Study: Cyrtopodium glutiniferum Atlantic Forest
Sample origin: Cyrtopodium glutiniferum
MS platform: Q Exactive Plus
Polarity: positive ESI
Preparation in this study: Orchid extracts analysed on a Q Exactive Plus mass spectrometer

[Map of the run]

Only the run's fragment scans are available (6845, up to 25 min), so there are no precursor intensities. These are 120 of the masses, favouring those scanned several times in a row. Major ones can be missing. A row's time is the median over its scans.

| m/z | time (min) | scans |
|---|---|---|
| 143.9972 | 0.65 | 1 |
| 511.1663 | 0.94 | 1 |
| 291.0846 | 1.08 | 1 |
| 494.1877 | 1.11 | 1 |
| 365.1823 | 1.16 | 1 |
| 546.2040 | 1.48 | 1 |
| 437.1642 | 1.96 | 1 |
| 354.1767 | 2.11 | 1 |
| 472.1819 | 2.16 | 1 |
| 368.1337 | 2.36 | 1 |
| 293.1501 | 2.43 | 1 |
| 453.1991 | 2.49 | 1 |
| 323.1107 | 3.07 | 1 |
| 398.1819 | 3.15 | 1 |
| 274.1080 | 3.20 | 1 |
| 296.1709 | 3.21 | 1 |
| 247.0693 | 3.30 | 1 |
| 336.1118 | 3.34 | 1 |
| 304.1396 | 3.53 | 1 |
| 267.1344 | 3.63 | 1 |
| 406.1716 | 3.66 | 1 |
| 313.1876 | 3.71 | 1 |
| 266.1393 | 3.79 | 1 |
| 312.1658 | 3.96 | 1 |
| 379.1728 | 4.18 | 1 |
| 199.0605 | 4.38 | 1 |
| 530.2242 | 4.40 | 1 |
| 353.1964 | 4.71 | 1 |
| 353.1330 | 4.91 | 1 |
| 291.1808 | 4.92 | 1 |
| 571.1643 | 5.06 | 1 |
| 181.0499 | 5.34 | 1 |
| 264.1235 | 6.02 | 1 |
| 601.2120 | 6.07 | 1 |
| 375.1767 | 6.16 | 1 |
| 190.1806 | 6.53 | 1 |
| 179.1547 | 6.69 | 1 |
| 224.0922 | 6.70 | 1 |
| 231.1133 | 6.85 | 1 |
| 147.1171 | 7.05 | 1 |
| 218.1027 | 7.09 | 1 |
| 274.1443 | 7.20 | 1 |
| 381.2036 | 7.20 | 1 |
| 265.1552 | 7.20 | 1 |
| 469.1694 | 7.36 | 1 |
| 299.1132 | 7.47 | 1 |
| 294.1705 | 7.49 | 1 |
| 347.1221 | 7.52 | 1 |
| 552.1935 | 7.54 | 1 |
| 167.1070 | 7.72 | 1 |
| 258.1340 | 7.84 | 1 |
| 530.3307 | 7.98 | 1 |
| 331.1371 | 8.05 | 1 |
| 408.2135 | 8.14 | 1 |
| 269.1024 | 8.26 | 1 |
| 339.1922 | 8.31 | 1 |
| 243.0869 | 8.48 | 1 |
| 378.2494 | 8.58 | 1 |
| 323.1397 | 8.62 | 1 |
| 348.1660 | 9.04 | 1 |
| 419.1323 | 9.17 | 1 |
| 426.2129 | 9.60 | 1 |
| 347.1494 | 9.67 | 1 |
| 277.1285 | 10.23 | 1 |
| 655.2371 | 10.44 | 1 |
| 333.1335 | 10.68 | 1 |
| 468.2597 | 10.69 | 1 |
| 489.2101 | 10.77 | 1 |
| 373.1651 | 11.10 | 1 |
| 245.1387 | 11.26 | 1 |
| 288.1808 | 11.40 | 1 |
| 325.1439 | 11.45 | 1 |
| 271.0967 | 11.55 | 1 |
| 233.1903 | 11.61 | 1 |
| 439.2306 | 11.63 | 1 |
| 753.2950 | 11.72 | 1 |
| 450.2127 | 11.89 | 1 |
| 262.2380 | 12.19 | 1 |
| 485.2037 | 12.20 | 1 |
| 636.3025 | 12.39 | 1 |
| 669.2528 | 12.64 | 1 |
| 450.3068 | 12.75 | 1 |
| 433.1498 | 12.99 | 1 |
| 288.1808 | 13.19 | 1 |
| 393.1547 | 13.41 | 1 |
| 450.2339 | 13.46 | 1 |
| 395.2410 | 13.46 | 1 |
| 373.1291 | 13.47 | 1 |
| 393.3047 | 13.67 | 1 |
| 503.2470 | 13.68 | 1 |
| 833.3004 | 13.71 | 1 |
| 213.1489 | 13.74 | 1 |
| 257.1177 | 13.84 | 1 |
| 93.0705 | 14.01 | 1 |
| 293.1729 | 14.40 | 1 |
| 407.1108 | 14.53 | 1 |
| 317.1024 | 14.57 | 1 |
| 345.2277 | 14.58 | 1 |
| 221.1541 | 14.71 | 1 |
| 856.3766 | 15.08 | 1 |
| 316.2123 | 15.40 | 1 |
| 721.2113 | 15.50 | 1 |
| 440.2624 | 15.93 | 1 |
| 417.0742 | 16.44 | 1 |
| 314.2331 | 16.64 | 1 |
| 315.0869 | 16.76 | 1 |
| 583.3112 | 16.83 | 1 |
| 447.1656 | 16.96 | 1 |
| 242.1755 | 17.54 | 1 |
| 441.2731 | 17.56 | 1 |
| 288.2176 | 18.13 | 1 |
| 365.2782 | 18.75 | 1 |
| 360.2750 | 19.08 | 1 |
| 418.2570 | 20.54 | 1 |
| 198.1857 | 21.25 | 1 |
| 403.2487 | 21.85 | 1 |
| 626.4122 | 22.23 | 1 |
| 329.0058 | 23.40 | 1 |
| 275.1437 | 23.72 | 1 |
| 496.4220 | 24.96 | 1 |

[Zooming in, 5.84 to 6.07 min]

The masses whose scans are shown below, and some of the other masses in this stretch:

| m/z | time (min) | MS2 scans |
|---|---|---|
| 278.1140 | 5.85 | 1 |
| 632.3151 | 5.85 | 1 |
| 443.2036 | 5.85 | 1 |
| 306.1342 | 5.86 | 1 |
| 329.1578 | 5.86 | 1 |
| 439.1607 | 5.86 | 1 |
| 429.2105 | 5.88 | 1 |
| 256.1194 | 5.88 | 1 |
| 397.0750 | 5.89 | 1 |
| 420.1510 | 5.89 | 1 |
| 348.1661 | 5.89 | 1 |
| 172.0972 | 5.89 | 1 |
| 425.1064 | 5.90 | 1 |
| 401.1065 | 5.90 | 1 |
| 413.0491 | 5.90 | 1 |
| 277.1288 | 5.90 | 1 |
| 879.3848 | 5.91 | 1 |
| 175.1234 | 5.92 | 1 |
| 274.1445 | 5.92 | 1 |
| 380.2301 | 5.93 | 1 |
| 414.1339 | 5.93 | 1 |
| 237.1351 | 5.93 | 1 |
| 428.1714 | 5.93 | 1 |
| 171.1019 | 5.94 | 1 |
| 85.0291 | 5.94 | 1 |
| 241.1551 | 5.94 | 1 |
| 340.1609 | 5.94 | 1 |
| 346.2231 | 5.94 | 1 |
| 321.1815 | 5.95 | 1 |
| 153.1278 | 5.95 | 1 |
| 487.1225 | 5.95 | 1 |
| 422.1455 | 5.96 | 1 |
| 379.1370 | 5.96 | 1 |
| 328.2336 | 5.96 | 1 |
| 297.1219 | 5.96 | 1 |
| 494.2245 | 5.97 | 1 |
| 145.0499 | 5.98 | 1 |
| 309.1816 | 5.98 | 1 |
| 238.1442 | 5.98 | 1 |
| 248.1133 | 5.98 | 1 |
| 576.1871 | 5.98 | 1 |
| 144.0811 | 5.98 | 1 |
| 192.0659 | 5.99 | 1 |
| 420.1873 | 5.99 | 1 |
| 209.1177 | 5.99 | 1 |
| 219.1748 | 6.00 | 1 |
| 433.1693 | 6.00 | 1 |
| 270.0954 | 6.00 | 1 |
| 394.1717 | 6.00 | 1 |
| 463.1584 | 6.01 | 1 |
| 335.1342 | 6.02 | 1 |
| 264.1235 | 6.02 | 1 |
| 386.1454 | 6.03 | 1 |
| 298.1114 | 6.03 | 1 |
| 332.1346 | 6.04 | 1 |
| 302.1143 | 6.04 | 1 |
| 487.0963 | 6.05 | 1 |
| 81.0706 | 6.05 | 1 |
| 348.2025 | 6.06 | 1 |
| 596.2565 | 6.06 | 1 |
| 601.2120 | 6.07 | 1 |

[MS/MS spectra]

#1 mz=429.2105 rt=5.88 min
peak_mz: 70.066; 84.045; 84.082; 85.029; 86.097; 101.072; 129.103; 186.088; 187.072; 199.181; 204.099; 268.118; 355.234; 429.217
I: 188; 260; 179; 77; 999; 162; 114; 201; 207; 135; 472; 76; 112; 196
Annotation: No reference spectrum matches. No confident formula. Small ions: 129.103 C6H13N2O+, 101.072 C4H9N2O+, 86.097 C5H12N+, 85.029 C4H5O2+, 84.082 C5H10N+, 84.045 C4H6NO+.

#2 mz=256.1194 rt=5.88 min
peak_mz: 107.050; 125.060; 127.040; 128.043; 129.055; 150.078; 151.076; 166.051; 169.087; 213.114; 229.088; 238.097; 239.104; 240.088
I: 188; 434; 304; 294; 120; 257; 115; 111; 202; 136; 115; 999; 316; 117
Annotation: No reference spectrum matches. No confident formula. Losses from the precursor: HNCO to 213.114. Small ions: 151.076 C9H11O2+, 150.078 C6H8N5+, 129.055 C6H9O3+, 127.040 C6H7O3+, 125.060 C7H9O2+, 107.050 C7H7O+.

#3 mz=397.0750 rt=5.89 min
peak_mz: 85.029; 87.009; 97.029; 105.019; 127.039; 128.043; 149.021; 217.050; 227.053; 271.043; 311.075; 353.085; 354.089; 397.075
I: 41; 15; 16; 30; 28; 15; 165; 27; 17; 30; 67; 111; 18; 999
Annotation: C15H18NaO11+; most likely C15H18O11 as [M+Na]+. No structure assigned. Class: Organooxygen compounds.
Ranked candidates for C15H18O11 [M+Na]+: Cc1occc(=O)c1OC1OC(COC(=O)CC(=O)O)C(O)C(O)C1O (in silico) (0.10); none of these (0.90)
Fragment ions: 397.075 C15H18NaO11+ precursor; 353.085 C14H18NaO9+ (loss of CO2); 311.075 C12H16NaO8+ (loss of C3H2O3); 271.043 C9H12NaO8+; 227.053 C8H12NaO6+; 217.050 C12H9O4+; 149.021 C6H6NaO3+; 127.039 C6H7O3+; 105.019 C3H5O4+; 97.029 C5H5O2+; 87.009 C3H3O3+; 85.029 C4H5O2+

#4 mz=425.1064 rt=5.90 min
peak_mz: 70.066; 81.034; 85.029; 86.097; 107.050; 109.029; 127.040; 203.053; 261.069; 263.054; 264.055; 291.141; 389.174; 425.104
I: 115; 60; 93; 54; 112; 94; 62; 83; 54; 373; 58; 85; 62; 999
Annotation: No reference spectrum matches. No confident formula. Losses from the precursor: C6H10O5 to 263.054. Small ions: 109.029 C6H5O2+, 107.050 C7H7O+, 86.097 C5H12N+, 85.029 C4H5O2+, 81.034 C5H5O+, 70.066 C4H8N+.

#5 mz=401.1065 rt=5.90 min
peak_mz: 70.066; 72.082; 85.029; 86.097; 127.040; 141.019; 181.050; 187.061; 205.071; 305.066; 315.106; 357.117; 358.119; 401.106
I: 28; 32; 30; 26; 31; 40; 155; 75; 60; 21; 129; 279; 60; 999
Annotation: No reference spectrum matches. No confident formula. Losses from the precursor: CO2 to 357.117, C3H2O3 to 315.106. Small ions: 127.040 C6H7O3+, 86.097 C5H12N+, 72.082 C4H10N+.

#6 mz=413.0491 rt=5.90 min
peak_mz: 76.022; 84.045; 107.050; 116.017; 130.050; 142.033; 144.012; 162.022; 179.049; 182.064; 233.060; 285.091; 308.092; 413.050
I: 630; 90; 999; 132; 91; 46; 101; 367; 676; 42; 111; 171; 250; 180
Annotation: Elutes with scan 3, and together they fit one molecule, C15H18O11, as [M+Na]+ there and [M+K]+ here. Without that clue: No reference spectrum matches. No confident formula. Small ions: 130.050 C5H8NO3+, 107.050 C7H7O+, 84.045 C4H6NO+.

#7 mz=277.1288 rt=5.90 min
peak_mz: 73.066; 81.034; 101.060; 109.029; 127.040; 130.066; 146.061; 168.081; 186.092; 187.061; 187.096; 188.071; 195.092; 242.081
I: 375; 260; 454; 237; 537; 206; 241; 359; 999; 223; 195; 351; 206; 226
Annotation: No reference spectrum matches. No confident formula. Small ions: 130.066 C9H8N+, 127.040 C6H7O3+, 101.060 C5H9O2+, 81.034 C5H5O+, 73.066 C4H9O+.

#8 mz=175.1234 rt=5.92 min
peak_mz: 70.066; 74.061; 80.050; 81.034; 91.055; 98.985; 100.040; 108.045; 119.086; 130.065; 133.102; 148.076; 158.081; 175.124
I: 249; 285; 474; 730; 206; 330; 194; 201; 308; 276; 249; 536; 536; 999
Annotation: Best ion formula, uncertain: C11H15N2+.

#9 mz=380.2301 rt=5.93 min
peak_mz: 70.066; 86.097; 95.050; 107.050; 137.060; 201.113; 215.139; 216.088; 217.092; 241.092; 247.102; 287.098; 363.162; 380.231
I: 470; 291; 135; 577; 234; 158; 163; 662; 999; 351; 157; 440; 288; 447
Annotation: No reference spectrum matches. No confident formula. Small ions: 137.060 C8H9O2+, 107.050 C7H7O+, 95.050 C6H7O+, 86.097 C5H12N+, 70.066 C4H8N+.

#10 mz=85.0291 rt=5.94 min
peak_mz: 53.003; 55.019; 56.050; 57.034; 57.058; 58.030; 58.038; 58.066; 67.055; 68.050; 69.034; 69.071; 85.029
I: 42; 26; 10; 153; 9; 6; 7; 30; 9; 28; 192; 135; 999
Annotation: Best ion formula, uncertain: C4H5O2+.

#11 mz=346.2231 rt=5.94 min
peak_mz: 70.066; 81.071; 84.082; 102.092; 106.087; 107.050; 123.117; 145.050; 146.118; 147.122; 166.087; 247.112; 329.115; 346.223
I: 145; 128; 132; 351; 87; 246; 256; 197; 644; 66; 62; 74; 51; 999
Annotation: Best ion formula, uncertain: C17H32NO6+. This spectrum alone may not be enough to confirm it.
Ranked candidates for C17H31NO6 [M+H]+: CC1(C)CC(O)CC(C)(C)N1CCOC(=O)CCC(=O)OCCO (in silico) (0.10); COC(=O)CC(OCCN1C(C)(C)CC(O)CC1(C)C)C(=O)OC (0.08); none of these (0.82)
Fragment ions: 346.223 C17H32NO6+ precursor; 166.087 C9H12NO2+; 146.118 C7H16NO2+; 145.050 C6H9O4+; 123.117 C9H15+; 107.050 C7H7O+; 106.087 C4H12NO2+; 102.092 C5H12NO+; 84.082 C5H10N+; 81.071 C6H9+; 70.066 C4H8N+

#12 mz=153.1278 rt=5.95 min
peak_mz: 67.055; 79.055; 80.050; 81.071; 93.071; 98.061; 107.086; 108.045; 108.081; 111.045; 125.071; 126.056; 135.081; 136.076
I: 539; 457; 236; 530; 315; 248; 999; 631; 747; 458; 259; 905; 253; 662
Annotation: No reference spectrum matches. No confident formula. Losses from the precursor: C2H6O to 107.086. Small ions: 108.081 C7H10N+, 107.086 C8H11+, 93.071 C7H9+, 81.071 C6H9+, 80.050 C5H6N+, 79.055 C6H7+.

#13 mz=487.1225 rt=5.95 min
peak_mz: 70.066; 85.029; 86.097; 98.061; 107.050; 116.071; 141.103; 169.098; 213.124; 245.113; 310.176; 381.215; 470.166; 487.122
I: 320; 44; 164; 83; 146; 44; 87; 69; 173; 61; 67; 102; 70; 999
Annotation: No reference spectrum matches. No confident formula. Small ions: 169.098 C8H13N2O2+, 141.103 C7H13N2O+, 116.071 C5H10NO2+, 107.050 C7H7O+, 98.061 C5H8NO+, 86.097 C5H12N+, 85.029 C4H5O2+.

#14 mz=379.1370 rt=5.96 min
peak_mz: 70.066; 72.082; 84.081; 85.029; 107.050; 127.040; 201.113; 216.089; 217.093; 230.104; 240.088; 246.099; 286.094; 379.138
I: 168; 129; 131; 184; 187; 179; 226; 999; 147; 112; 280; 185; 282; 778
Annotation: C15H19N6O6+; most likely C15H18N6O6 as [M+H]+. No structure assigned. A better scan would help confirm this.
Ranked candidates for C15H18N6O6 [M+H]+: COC(=O)NC(C(=O)O)C(O)Cc1c(C)nc2n(C)c3nc[nH]c3c(=O)n12 (in silico) (0.18); none of these (0.82)
Fragment ions: 379.138 C15H19N6O6+ precursor; 286.094 C13H12N5O3+ (loss of C2H7NO3); 230.104 C10H16NO5+; 127.040 C6H7O3+; 107.050 C7H7O+; 85.029 C4H5O2+; 84.081 C5H10N+; 72.082 C4H10N+; 70.066 C4H8N+

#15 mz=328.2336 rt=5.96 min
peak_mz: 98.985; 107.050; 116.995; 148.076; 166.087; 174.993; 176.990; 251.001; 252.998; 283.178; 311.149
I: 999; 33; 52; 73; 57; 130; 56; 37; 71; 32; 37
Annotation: Ion formula C14H34NO7+; adduct and structure open. Much of the strong signal is not assigned to this ion.

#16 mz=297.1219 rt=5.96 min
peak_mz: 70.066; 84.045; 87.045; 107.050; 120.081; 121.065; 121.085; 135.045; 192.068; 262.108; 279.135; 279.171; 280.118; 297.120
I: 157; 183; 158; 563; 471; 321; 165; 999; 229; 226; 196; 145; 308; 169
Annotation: C12H22KN2O4+; most likely C12H22N2O4 as [M+K]+. No structure assigned. Class: Carboxylic acids and derivatives. This ion alone may not settle the call.
Fragment ions: 297.120 C12H22KN2O4+ precursor; 262.108 C12H19KN2O2+•; 135.045 C8H7O2+; 121.065 C8H9O+; 120.081 C8H10N+; 107.050 C7H7O+; 87.045 C4H7O2+; 84.045 C4H6NO+; 70.066 C4H8N+

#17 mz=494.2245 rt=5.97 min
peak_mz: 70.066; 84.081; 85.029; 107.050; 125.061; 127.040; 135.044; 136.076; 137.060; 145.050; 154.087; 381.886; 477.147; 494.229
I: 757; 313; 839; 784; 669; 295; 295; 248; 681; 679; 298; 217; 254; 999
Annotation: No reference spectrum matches. No confident formula. Small ions: 154.087 C8H12NO2+, 127.040 C6H7O3+, 125.061 C7H9O2+, 107.050 C7H7O+, 85.029 C4H5O2+, 84.081 C5H10N+, 70.066 C4H8N+.

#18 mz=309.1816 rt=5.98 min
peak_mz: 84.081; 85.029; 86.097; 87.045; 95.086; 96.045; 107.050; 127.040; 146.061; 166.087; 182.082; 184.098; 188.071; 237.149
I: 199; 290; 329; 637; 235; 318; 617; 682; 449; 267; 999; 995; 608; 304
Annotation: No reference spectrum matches. Tentative formulas, best first: C16H25N2O4+, score 0.61. The first would be C16H24N2O4 as [M+H]+. Assuming C16H25N2O4+: assigned product ions: 237.149 C14H21O3+, 184.098 C9H14NO3+, 182.082 C9H12NO3+, 166.087 C9H12NO2+, 146.061 C9H8NO+, 127.040 C6H7O3+, 107.050 C7H7O+, 96.045 C5H6NO+, 95.086 C7H11+, 87.045 C4H7O2+, 86.097 C5H12N+, 85.029 C4H5O2+, 84.081 C5H10N+.

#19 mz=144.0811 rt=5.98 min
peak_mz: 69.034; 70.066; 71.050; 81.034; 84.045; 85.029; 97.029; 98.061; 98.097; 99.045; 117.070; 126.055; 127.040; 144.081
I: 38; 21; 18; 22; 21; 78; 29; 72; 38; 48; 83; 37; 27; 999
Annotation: Best ion formula, uncertain: C10H10N+.

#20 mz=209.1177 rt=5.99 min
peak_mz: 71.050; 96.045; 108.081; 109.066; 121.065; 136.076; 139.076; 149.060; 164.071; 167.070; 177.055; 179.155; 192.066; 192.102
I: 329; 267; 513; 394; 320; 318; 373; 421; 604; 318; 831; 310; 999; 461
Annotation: Ion formula C12H17O3+; adduct and structure open.

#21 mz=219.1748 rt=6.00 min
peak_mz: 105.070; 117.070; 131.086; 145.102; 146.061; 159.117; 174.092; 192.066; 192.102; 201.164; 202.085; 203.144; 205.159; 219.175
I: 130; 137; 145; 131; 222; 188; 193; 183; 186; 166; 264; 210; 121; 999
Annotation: Ion formula C15H23O+; adduct and structure open.
Fragment ions: 219.175 C15H23O+ precursor; 205.159 C14H21O+ (loss of CH2); 203.144 C14H19O+ (loss of CH4); 201.164 C15H21+ (loss of H2O); 159.117 C12H15+ (loss of C3H8O); 145.102 C11H13+ (loss of C4H10O); 131.086 C10H11+ (loss of C5H12O); 117.070 C9H9+; 105.070 C8H9+

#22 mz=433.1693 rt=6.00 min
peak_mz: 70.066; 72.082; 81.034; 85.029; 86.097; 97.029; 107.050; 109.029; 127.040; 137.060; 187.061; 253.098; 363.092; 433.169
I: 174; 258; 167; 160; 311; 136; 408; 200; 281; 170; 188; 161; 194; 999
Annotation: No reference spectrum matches. No confident formula. Small ions: 127.040 C6H7O3+, 109.029 C6H5O2+, 107.050 C7H7O+, 97.029 C5H5O2+, 86.097 C5H12N+, 85.029 C4H5O2+, 81.034 C5H5O+, 72.082 C4H10N+, 70.066 C4H8N+.

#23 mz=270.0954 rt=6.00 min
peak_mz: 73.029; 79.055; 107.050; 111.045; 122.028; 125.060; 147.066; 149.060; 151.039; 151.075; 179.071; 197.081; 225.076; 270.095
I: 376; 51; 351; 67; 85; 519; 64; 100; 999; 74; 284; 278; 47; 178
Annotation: Best ion formula, uncertain: C10H17NNaO6+. This ion alone may not settle the call.
Fragment ions: 270.095 C10H17NNaO6+ precursor; 197.081 C10H13O4+; 179.071 C10H11O3+; 151.075 C9H11O2+; 151.039 C8H7O3+; 149.060 C9H9O2+; 147.066 C6H11O4+; 125.060 C7H9O2+; 111.045 C6H7O2+; 107.050 C7H7O+; 79.055 C6H7+; 73.029 C3H5O2+

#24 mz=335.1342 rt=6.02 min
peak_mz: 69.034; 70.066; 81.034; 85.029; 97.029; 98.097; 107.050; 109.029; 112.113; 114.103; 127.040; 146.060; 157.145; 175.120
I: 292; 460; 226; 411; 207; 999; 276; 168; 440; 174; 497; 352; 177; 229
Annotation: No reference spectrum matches. No confident formula. Small ions: 157.145 C7H17N4+, 146.060 C9H8NO+, 127.040 C6H7O3+, 114.103 C5H12N3+, 112.113 C7H14N+, 109.029 C6H5O2+, 107.050 C7H7O+, 98.097 C6H12N+, 97.029 C5H5O2+, 85.029 C4H5O2+, 81.034 C5H5O+, 69.034 C4H5O+.

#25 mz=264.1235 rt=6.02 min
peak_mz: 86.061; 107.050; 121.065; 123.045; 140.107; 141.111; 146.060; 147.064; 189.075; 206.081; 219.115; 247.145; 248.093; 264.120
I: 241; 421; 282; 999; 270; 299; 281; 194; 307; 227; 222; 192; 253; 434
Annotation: Best ion formula, uncertain: C14H18NO4+.
Fragment ions: 248.093 C13H14NO4+ (loss of CH4); 206.081 C11H12NO3+ (loss of C3H6O); 146.060 C9H8NO+; 140.107 C8H14NO+; 123.045 C7H7O2+; 121.065 C8H9O+; 107.050 C7H7O+; 86.061 C4H8NO+

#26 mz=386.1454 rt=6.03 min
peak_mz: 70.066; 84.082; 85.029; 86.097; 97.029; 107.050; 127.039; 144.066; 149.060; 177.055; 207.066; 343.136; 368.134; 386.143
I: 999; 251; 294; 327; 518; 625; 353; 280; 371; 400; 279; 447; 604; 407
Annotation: C17H24NO9+; most likely C17H23NO9 as [M+H]+. No structure assigned.
Fragment ions: 386.143 C17H24NO9+ precursor; 207.066 C11H11O4+; 177.055 C10H9O3+; 149.060 C9H9O2+; 144.066 C6H10NO3+; 127.039 C6H7O3+; 107.050 C7H7O+; 97.029 C5H5O2+; 86.097 C5H12N+; 85.029 C4H5O2+; 84.082 C5H10N+; 70.066 C4H8N+

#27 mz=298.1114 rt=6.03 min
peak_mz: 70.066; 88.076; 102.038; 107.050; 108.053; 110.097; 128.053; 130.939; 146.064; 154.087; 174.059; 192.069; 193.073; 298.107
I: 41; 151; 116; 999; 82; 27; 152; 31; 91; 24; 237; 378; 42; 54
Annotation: Best ion formula, uncertain: C14H20NO4S+.
Fragment ions: 192.069 C7H14NO3S+; 174.059 C7H12NO2S+; 146.064 C6H12NOS+; 128.053 C6H10NS+; 107.050 C7H7O+; 102.038 C4H8NS+; 88.076 C4H10NO+; 70.066 C4H8N+

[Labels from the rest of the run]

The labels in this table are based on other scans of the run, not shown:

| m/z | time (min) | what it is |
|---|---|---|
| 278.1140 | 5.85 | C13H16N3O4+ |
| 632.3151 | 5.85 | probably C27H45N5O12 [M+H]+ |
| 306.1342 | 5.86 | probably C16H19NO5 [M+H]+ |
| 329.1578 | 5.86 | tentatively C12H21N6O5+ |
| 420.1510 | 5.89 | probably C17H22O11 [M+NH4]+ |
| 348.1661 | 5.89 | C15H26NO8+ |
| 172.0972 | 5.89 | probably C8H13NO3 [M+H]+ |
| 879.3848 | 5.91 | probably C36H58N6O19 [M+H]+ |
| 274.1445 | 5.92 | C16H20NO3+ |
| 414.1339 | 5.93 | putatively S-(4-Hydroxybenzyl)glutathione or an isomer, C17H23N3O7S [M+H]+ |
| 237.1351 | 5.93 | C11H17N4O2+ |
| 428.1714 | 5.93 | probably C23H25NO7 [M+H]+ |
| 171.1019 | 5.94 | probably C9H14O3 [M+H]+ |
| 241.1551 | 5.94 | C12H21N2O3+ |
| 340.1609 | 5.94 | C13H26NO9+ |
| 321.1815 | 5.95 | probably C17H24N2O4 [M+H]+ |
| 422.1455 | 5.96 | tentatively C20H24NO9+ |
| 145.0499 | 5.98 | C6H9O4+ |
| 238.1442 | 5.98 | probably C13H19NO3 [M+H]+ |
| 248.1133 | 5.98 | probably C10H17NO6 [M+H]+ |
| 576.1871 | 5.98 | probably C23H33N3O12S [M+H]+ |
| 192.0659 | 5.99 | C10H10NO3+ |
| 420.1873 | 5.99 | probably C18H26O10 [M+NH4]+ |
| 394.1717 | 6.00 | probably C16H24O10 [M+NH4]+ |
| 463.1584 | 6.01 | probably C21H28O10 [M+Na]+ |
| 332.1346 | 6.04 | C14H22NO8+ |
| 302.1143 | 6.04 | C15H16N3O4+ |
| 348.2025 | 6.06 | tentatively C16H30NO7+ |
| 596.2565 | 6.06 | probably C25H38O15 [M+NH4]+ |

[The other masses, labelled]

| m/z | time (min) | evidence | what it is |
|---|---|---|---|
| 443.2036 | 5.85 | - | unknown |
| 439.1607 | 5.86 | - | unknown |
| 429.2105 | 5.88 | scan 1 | unknown |
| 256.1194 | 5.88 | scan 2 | unknown |
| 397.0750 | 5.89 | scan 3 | probably C15H18O11 [M+Na]+ |
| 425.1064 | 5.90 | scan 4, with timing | probably [M+Na]+ of the molecule that gives 420.1510 (C17H22O11) |
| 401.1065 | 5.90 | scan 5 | unknown |
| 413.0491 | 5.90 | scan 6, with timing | probably [M+K]+ of the molecule that gives 397.0750 (C15H18O11) |
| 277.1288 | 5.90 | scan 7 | unknown |
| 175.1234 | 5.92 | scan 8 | tentatively C11H15N2+ |
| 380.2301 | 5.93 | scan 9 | unknown |
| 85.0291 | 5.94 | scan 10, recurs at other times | tentatively C4H5O2+ (perhaps background, or a peak's tail) |
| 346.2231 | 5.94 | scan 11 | tentatively C17H32NO6+ |
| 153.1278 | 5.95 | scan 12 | unknown |
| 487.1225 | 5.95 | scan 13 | unknown |
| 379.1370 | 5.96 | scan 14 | probably C15H18N6O6 [M+H]+ |
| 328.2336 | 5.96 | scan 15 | probably C14H34NO7+ (the spectrum may be mixed) |
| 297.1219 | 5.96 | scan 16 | probably C12H22N2O4 [M+K]+ |
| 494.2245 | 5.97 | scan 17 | unknown |
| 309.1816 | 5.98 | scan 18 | unknown |
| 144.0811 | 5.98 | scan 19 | tentatively C10H10N+ |
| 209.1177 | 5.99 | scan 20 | probably C12H17O3+ |
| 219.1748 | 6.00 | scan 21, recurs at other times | C15H23O+ (perhaps background, or a peak's tail) |
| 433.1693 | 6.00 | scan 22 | unknown |
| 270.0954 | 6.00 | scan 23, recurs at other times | tentatively C10H17NNaO6+ (perhaps background, or a peak's tail) |
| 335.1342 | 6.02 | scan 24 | unknown |
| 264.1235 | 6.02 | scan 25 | tentatively C14H18NO4+ |
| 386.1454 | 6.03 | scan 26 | probably C17H23NO9 [M+H]+ |
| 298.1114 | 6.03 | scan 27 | tentatively C14H20NO4S+ |
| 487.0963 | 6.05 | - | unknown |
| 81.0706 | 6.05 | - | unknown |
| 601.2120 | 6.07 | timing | probably [M+Na]+ of the molecule that gives 596.2565 (C25H38O15) |

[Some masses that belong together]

- At 5.89 min, 2 masses probably come from one molecule, C15H18O11: 397.0750 [M+Na]+ and 413.0491 [M+K]+.
- At 5.89 min, 2 masses probably come from one molecule, C17H22O11: 420.1510 [M+NH4]+ and 425.1064 [M+Na]+.
- At 6.06 min, 2 masses probably come from one molecule, C25H38O15: 596.2565 [M+NH4]+ and 601.2120 [M+Na]+.